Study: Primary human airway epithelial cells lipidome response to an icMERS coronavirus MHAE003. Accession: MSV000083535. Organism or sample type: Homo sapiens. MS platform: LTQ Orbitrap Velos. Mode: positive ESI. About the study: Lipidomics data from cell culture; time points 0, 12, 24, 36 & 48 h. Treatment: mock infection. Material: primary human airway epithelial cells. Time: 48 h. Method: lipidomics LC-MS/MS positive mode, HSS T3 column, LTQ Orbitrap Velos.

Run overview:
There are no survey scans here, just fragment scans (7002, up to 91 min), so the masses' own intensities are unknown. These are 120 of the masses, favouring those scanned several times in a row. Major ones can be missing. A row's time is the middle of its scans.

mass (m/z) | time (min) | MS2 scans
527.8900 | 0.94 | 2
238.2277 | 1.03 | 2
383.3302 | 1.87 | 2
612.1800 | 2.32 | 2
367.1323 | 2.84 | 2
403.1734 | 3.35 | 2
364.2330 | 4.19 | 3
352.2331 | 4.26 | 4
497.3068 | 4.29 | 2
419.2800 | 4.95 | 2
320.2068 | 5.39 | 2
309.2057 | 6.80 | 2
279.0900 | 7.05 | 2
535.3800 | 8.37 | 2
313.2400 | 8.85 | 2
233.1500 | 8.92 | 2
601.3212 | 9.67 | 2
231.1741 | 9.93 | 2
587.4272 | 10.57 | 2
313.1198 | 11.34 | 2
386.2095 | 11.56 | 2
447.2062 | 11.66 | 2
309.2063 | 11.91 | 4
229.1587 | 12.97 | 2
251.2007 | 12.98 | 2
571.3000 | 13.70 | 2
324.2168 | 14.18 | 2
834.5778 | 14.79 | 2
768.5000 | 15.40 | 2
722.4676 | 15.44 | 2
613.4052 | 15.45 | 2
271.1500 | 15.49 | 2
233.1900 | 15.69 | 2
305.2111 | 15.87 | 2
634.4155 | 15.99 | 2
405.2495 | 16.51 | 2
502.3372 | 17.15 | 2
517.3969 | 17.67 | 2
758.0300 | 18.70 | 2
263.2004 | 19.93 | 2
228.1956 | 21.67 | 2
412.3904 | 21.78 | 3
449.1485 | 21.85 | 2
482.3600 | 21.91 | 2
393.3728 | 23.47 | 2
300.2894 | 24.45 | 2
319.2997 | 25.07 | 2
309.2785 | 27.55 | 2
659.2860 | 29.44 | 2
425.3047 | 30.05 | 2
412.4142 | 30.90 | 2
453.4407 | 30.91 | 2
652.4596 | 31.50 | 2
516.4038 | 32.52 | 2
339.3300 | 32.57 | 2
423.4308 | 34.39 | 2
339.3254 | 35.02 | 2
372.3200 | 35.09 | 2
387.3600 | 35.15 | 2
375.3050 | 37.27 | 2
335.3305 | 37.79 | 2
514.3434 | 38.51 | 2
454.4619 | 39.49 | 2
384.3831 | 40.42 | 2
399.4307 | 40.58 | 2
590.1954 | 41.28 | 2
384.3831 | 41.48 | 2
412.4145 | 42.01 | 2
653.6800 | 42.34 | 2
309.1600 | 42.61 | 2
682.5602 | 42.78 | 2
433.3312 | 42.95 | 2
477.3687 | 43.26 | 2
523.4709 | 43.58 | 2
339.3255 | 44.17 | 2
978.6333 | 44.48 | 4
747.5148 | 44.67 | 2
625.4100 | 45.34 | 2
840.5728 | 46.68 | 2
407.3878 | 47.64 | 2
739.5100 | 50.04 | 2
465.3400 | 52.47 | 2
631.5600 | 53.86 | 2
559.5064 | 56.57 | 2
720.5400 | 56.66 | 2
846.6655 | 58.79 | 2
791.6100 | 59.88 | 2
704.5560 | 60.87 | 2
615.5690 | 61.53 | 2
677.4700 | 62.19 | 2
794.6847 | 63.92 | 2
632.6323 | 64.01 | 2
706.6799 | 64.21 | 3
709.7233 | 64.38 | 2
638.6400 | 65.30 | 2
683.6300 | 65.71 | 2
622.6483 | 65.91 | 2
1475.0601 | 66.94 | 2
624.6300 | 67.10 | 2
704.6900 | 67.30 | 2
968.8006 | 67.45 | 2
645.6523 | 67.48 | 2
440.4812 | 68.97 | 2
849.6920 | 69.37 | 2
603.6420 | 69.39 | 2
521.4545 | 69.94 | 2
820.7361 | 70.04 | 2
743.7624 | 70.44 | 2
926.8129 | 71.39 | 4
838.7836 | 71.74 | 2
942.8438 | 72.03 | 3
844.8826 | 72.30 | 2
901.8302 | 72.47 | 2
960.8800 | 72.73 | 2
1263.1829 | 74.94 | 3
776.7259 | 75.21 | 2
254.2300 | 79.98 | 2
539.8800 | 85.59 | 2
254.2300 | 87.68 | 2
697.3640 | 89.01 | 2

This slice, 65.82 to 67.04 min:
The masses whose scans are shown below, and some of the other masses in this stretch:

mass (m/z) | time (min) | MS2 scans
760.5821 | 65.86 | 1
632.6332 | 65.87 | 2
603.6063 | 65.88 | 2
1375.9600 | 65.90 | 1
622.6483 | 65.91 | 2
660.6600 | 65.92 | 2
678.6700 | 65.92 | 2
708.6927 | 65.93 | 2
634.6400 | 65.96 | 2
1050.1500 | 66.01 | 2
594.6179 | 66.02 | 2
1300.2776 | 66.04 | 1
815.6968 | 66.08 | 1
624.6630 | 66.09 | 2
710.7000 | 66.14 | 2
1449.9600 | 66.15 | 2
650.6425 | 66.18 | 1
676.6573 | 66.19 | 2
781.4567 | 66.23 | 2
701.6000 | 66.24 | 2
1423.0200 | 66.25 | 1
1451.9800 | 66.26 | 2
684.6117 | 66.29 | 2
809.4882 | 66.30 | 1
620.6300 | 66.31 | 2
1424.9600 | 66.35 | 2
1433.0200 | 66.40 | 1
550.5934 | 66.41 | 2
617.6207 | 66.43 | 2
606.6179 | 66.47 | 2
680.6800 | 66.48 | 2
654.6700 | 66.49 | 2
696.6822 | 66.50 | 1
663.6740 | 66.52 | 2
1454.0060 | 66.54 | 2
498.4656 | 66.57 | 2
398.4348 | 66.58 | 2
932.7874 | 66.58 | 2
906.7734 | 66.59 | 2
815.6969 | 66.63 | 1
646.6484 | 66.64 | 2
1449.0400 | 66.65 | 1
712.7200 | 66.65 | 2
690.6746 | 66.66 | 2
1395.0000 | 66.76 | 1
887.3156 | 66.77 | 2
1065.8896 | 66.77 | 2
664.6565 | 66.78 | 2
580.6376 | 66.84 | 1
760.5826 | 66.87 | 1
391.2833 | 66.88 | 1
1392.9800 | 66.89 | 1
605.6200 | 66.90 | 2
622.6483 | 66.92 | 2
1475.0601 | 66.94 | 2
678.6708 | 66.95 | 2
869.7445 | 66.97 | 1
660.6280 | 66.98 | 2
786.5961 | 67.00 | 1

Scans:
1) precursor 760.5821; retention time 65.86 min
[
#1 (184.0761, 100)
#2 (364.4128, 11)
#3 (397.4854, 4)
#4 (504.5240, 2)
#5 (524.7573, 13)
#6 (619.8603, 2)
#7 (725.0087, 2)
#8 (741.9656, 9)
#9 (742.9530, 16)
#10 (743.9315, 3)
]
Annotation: Ion formula C42H83NO8P+; adduct and structure open. (p = 0.92). Likely class: Glycerophospholipids. A better scan would help confirm this.
Peak formulas, by exact mass:
184.0761 C12H10NO+

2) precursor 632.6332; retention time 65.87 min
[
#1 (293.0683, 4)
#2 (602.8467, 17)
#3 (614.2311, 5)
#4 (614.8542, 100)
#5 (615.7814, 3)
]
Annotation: Ion formula C42H82NO2+; adduct and structure open. A better scan would help confirm this. Much of the strong signal is not assigned to this ion.

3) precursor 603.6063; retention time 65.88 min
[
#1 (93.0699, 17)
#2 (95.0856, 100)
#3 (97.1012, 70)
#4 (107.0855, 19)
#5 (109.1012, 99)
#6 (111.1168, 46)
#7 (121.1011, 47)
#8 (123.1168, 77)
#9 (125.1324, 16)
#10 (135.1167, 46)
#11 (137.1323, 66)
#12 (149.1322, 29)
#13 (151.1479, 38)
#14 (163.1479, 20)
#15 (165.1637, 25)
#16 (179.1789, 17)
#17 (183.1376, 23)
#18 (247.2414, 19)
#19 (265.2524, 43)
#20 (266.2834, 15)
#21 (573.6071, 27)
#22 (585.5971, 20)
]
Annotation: Formula only (level 4): ion C41H79O2+; adduct uncertain.
Peak formulas, by exact mass:
585.5971 C41H77O+ (H2O lost)
265.2524 C18H33O+
247.2414 C18H31+
183.1376 C11H19O2+
179.1789 C13H23+
165.1637 C12H21+
163.1479 C12H19+
151.1479 C11H19+
149.1322 C11H17+
137.1323 C10H17+
135.1167 C10H15+
125.1324 C9H17+
123.1168 C9H15+
121.1011 C9H13+
111.1168 C8H15+
109.1012 C8H13+
107.0855 C8H11+
97.1012 C7H13+
95.0856 C7H11+
93.0699 C7H9+

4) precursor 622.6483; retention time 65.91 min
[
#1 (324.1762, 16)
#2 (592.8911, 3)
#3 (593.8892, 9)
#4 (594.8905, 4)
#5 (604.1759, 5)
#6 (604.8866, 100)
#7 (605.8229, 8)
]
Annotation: Ion formula probably C41H84NO2+. A better scan would help confirm this.

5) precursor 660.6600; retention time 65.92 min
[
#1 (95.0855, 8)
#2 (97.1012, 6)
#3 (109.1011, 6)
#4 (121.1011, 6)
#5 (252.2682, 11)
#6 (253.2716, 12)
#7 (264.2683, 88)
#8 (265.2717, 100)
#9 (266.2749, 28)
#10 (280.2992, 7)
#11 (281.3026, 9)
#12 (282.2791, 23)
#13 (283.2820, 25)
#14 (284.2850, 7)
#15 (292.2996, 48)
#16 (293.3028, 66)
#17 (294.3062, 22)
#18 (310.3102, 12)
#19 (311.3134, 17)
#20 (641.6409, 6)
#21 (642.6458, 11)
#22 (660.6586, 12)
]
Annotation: ceramide; Cer 44:1;O2; C44H87NO3; [M+H-H2O]+. Only the total of carbons and double bonds is known.
Peak formulas, by exact mass:
660.6586 C44H86NO2+ precursor
310.3102 C20H40NO+
292.2996 C20H38N+
282.2791 C18H36NO+
280.2992 C19H38N+
264.2683 C18H34N+
252.2682 C17H34N+
121.1011 C9H13+
109.1011 C8H13+
97.1012 C7H13+
95.0855 C7H11+

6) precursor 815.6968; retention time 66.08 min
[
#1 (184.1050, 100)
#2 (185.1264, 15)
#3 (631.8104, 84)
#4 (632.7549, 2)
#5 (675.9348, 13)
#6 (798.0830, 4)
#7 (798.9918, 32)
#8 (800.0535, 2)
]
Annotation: Ion formula probably C47H96N2O6P+. Much of the strong signal is not assigned to this ion.

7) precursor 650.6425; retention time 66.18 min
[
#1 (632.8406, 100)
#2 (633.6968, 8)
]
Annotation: Ion formula probably C42H84NO3+.

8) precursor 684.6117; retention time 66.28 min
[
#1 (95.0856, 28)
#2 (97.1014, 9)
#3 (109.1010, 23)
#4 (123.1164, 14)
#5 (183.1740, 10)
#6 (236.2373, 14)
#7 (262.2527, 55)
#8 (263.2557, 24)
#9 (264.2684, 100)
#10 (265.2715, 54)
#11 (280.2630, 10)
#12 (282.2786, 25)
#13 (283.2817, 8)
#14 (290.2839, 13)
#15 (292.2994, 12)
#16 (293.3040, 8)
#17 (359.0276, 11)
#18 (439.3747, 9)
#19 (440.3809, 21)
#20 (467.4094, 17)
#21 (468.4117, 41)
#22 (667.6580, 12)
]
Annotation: Ion formula C41H82NO6+; adduct and structure open. (p = 0.97).
Peak formulas, by exact mass:
467.4094 C29H55O4+
292.2994 C20H38N+
290.2839 C20H36N+
282.2786 C18H36NO+
280.2630 C18H34NO+
264.2684 C18H34N+
262.2527 C18H32N+
236.2373 C16H30N+
183.1740 C12H23O+
123.1164 C9H15+
109.1010 C8H13+
97.1014 C7H13+
95.0856 C7H11+

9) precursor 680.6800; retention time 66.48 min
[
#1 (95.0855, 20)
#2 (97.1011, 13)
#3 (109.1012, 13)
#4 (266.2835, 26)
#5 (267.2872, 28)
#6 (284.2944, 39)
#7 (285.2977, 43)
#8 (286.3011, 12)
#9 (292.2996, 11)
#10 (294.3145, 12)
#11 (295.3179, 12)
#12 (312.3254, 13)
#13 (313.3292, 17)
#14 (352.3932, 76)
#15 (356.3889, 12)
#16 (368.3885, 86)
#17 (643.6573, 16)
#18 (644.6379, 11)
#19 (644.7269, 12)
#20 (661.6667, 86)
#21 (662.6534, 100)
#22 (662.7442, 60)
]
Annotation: Small ions: 109.1012 C8H13+, 97.1011 C7H13+, 95.0855 C7H11+.

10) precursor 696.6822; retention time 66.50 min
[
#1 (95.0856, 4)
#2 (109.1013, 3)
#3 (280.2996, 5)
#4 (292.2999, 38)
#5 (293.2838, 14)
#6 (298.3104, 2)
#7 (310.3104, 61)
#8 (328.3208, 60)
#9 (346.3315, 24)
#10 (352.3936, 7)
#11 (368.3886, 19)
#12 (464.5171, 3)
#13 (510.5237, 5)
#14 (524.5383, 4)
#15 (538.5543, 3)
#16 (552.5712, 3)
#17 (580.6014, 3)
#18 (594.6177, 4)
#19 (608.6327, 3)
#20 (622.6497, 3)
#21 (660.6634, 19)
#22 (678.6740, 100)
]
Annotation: Tentatively the lipid Cer 44:0;O3 (C44H89NO4, [M+H]+). (p = 0.61).
Peak formulas, by exact mass:
678.6740 C44H88NO3+ (H2O lost)
660.6634 C44H86NO2+ (2 H2O lost)
510.5237 C33H68NO2+
368.3886 C24H50NO+
352.3936 C24H50N+
346.3315 C20H44NO3+
328.3208 C20H42NO2+
310.3104 C20H40NO+
293.2838 C20H37O+
292.2999 C20H38N+
280.2996 C19H38N+

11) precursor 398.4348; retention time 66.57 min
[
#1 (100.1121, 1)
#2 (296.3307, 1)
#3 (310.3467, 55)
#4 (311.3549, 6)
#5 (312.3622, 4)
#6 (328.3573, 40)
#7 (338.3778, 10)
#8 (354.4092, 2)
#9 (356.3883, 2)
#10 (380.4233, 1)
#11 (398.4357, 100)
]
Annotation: Ion formula C26H56NO+; adduct and structure open. A better scan would help confirm this. (p = 0.97).
Peak formulas, by exact mass:
398.4357 C26H56NO+ precursor
338.3778 C23H48N+ (C3H8O lost)
328.3573 C21H46NO+ (C5H10 lost)
312.3622 C21H46N+ (C5H10O lost)
310.3467 C21H44N+ (C5H12O lost)
Structure candidates for C26H55NO [M+H]+, most likely first:
N,N-dibutyloctadecan-1-amine oxide, CCCCCCCCCCCCCCCCCC[N+]([O-])(CCCC)CCCC: 0.06
N,N-di(propan-2-yl)icosan-1-amine oxide, CCCCCCCCCCCCCCCCCCCC[N+]([O-])(C(C)C)C(C)C: 0.04
not listed: 0.90

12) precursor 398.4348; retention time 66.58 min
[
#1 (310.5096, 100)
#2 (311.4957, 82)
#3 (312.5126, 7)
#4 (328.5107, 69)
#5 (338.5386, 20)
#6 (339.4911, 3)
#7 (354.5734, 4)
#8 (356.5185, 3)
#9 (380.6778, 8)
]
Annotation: Ion formula probably C26H56NO+. Much of the strong signal is not assigned to this ion.

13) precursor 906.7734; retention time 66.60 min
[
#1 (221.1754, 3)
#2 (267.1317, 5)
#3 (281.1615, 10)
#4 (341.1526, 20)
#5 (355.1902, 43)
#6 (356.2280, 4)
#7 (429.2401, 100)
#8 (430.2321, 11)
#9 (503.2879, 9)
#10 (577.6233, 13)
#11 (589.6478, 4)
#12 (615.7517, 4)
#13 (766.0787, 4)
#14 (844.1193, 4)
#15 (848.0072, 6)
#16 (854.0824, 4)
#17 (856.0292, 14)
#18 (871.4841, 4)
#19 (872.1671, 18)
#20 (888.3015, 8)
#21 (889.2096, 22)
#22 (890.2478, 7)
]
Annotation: Likely siloxane background ion. A better scan would help confirm this. (p = 0.93)

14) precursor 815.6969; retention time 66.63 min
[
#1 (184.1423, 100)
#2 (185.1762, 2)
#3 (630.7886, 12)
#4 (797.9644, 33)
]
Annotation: Ion formula probably C47H96N2O6P+. A better scan would help confirm this. Much of the strong signal is not assigned to this ion.

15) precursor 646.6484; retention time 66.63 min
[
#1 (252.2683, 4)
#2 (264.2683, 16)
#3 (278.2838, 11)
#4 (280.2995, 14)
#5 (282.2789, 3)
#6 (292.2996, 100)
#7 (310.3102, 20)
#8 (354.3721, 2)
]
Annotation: Ion formula probably C43H84NO2+. (p = 0.73).
Peak formulas, by exact mass:
310.3102 C20H40NO+
292.2996 C20H38N+
280.2995 C19H38N+
278.2838 C19H36N+
264.2683 C18H34N+

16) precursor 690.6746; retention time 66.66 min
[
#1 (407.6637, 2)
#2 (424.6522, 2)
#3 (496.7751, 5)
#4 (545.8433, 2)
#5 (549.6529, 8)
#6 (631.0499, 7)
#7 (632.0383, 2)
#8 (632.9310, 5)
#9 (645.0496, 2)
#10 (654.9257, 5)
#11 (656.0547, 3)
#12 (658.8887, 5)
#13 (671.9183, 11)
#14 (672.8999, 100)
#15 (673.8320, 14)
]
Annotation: Ion formula probably C45H88NO3+. A better scan would help confirm this.

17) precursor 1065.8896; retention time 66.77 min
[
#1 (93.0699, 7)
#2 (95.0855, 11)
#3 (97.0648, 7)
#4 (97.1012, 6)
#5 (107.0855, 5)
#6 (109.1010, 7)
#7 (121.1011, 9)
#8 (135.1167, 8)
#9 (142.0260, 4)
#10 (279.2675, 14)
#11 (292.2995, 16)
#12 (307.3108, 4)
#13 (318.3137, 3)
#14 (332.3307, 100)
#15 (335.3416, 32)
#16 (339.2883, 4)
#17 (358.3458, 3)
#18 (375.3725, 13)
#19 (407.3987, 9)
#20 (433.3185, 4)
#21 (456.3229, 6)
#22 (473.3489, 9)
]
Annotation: Small ions: 135.1167 C10H15+, 121.1011 C9H13+, 109.1010 C8H13+, 107.0855 C8H11+, 97.1012 C7H13+, 95.0855 C7H11+, 93.0699 C7H9+.

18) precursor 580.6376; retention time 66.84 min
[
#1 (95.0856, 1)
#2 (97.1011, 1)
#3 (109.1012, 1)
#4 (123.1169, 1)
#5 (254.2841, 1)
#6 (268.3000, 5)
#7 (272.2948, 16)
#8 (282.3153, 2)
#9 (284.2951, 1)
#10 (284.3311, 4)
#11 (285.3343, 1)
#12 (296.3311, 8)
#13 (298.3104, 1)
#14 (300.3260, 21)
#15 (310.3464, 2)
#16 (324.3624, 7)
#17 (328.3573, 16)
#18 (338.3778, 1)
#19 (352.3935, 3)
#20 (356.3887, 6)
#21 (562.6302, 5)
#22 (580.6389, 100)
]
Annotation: Ion C39H82NO+, likely [M+H]+ of C39H81NO; structure open. (p = 0.71).
Peak formulas, by exact mass:
580.6389 C39H82NO+ precursor
562.6302 C39H80N+ (H2O lost)
356.3887 C23H50NO+
352.3935 C24H50N+
338.3778 C23H48N+
328.3573 C21H46NO+
324.3624 C22H46N+
310.3464 C21H44N+
300.3260 C19H42NO+
296.3311 C20H42N+
284.3311 C19H42N+
282.3153 C19H40N+
272.2948 C17H38NO+
268.3000 C18H38N+
254.2841 C17H36N+
109.1012 C8H13+
97.1011 C7H13+
95.0856 C7H11+

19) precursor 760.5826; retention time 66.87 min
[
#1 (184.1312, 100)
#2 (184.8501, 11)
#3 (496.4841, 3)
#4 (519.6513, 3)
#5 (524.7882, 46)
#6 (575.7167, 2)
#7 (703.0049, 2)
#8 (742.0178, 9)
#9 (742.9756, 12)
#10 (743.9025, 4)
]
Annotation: Ion formula probably C42H83NO8P+. A better scan would help confirm this. Much of the strong signal is not assigned to this ion.

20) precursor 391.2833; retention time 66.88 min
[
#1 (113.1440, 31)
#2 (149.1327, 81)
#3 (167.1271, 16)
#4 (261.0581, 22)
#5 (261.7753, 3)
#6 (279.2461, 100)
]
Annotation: Ion formula probably C24H39O4+. Much of the strong signal is not assigned to this ion.

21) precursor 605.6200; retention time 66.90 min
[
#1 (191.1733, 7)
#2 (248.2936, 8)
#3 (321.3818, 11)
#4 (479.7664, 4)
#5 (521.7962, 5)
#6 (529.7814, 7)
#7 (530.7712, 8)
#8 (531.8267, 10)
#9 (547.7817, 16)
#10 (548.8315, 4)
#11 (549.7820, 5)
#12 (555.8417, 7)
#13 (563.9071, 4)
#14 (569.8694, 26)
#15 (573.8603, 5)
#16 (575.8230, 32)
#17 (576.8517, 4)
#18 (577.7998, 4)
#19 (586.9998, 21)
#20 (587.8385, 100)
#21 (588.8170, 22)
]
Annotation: Ion formula probably C41H81O2+. Another ion of the same compound would help confirm this.

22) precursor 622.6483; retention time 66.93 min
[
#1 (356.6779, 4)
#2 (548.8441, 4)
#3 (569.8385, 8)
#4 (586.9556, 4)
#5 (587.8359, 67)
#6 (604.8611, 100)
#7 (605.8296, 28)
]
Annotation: Ion formula C41H84NO2+; adduct and structure open. A better scan would help confirm this.

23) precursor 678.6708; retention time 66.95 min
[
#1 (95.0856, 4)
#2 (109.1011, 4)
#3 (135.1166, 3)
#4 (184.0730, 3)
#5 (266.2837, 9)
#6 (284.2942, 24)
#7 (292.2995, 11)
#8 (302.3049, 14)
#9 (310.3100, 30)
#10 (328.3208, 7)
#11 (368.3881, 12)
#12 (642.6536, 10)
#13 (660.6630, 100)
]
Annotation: Ion C44H88NO3+, likely [M+H]+ of C44H87NO3; structure open. (p = 0.92).
Peak formulas, by exact mass:
660.6630 C44H86NO2+ (H2O lost)
642.6536 C44H84NO+ (2 H2O lost)
368.3881 C24H50NO+
328.3208 C20H42NO2+
310.3100 C20H40NO+
302.3049 C18H40NO2+
292.2995 C20H38N+
284.2942 C18H38NO+
266.2837 C18H36N+

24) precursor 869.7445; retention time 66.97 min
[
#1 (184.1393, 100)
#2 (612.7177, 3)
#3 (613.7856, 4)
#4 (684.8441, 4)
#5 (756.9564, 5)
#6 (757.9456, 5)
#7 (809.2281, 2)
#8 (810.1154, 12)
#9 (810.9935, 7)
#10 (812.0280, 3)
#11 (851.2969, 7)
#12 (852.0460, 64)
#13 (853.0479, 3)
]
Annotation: Ion formula probably C51H102N2O6P+. A better scan would help confirm this.

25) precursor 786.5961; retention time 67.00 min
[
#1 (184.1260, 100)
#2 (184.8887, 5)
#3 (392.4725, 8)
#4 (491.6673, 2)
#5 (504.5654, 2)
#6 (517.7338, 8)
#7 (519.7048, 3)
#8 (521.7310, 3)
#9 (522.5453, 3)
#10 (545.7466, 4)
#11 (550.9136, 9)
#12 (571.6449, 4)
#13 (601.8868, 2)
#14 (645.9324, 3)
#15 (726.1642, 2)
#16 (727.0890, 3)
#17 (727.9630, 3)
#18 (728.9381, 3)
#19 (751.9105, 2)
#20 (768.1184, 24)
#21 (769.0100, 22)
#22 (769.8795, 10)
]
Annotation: Ion formula probably C44H85NO8P+. A better scan would help confirm this. (p = 0.56)

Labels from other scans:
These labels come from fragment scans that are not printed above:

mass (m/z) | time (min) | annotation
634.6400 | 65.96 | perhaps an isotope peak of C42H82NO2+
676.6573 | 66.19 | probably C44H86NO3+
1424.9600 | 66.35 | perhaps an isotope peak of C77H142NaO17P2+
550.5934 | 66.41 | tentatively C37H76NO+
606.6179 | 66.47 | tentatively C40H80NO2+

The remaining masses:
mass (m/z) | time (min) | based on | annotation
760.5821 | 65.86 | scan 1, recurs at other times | probably C42H83NO8P+ (perhaps background, or a peak's tail)
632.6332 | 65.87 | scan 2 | probably C42H82NO2+ (the spectrum may be mixed)
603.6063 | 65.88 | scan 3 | C41H79O2+
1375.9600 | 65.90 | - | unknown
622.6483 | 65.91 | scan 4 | tentatively C41H84NO2+
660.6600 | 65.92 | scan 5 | Cer 44:1;O2, C44H87NO3 [M+H-H2O]+
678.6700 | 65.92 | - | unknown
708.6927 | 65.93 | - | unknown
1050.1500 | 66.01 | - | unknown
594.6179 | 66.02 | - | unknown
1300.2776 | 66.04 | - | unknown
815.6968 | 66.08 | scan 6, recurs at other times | tentatively C47H96N2O6P+ (the spectrum may be mixed) (perhaps background, or a peak's tail)
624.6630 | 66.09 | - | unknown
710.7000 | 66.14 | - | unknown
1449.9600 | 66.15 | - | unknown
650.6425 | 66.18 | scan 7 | tentatively C42H84NO3+
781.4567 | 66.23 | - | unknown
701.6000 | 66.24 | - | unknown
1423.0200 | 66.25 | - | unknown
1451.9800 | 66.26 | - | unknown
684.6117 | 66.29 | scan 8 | C41H82NO6+
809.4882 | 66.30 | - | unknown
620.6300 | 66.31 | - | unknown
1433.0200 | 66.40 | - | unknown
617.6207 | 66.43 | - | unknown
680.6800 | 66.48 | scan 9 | unknown
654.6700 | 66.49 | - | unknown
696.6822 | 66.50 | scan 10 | tentatively Cer 44:0;O3, C44H89NO4 [M+H]+
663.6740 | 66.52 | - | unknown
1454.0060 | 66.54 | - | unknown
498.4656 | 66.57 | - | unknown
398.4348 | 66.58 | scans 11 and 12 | probably C26H56NO+
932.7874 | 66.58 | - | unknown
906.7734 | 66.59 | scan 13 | probably a siloxane background ion
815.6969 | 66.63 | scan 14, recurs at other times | tentatively C47H96N2O6P+ (the spectrum may be mixed) (perhaps background, or a peak's tail)
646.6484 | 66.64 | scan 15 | tentatively C43H84NO2+
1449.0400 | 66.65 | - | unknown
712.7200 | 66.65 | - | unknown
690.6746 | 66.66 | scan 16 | tentatively C45H88NO3+
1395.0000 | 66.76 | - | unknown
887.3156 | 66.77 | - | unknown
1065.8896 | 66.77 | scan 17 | unknown
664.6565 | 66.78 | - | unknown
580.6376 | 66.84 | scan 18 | probably C39H81NO [M+H]+
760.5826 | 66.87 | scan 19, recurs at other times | tentatively C42H83NO8P+ (the spectrum may be mixed) (perhaps background, or a peak's tail)
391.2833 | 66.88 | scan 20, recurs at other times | tentatively C24H39O4+ (the spectrum may be mixed) (perhaps background, or a peak's tail)
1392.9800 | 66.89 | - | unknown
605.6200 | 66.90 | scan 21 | tentatively C41H81O2+
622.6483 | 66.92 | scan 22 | probably C41H84NO2+
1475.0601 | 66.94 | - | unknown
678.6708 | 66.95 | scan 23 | probably C44H87NO3 [M+H]+
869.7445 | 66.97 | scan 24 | tentatively C51H102N2O6P+
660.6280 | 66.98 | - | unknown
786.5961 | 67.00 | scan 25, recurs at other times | tentatively C44H85NO8P+ (perhaps background, or a peak's tail)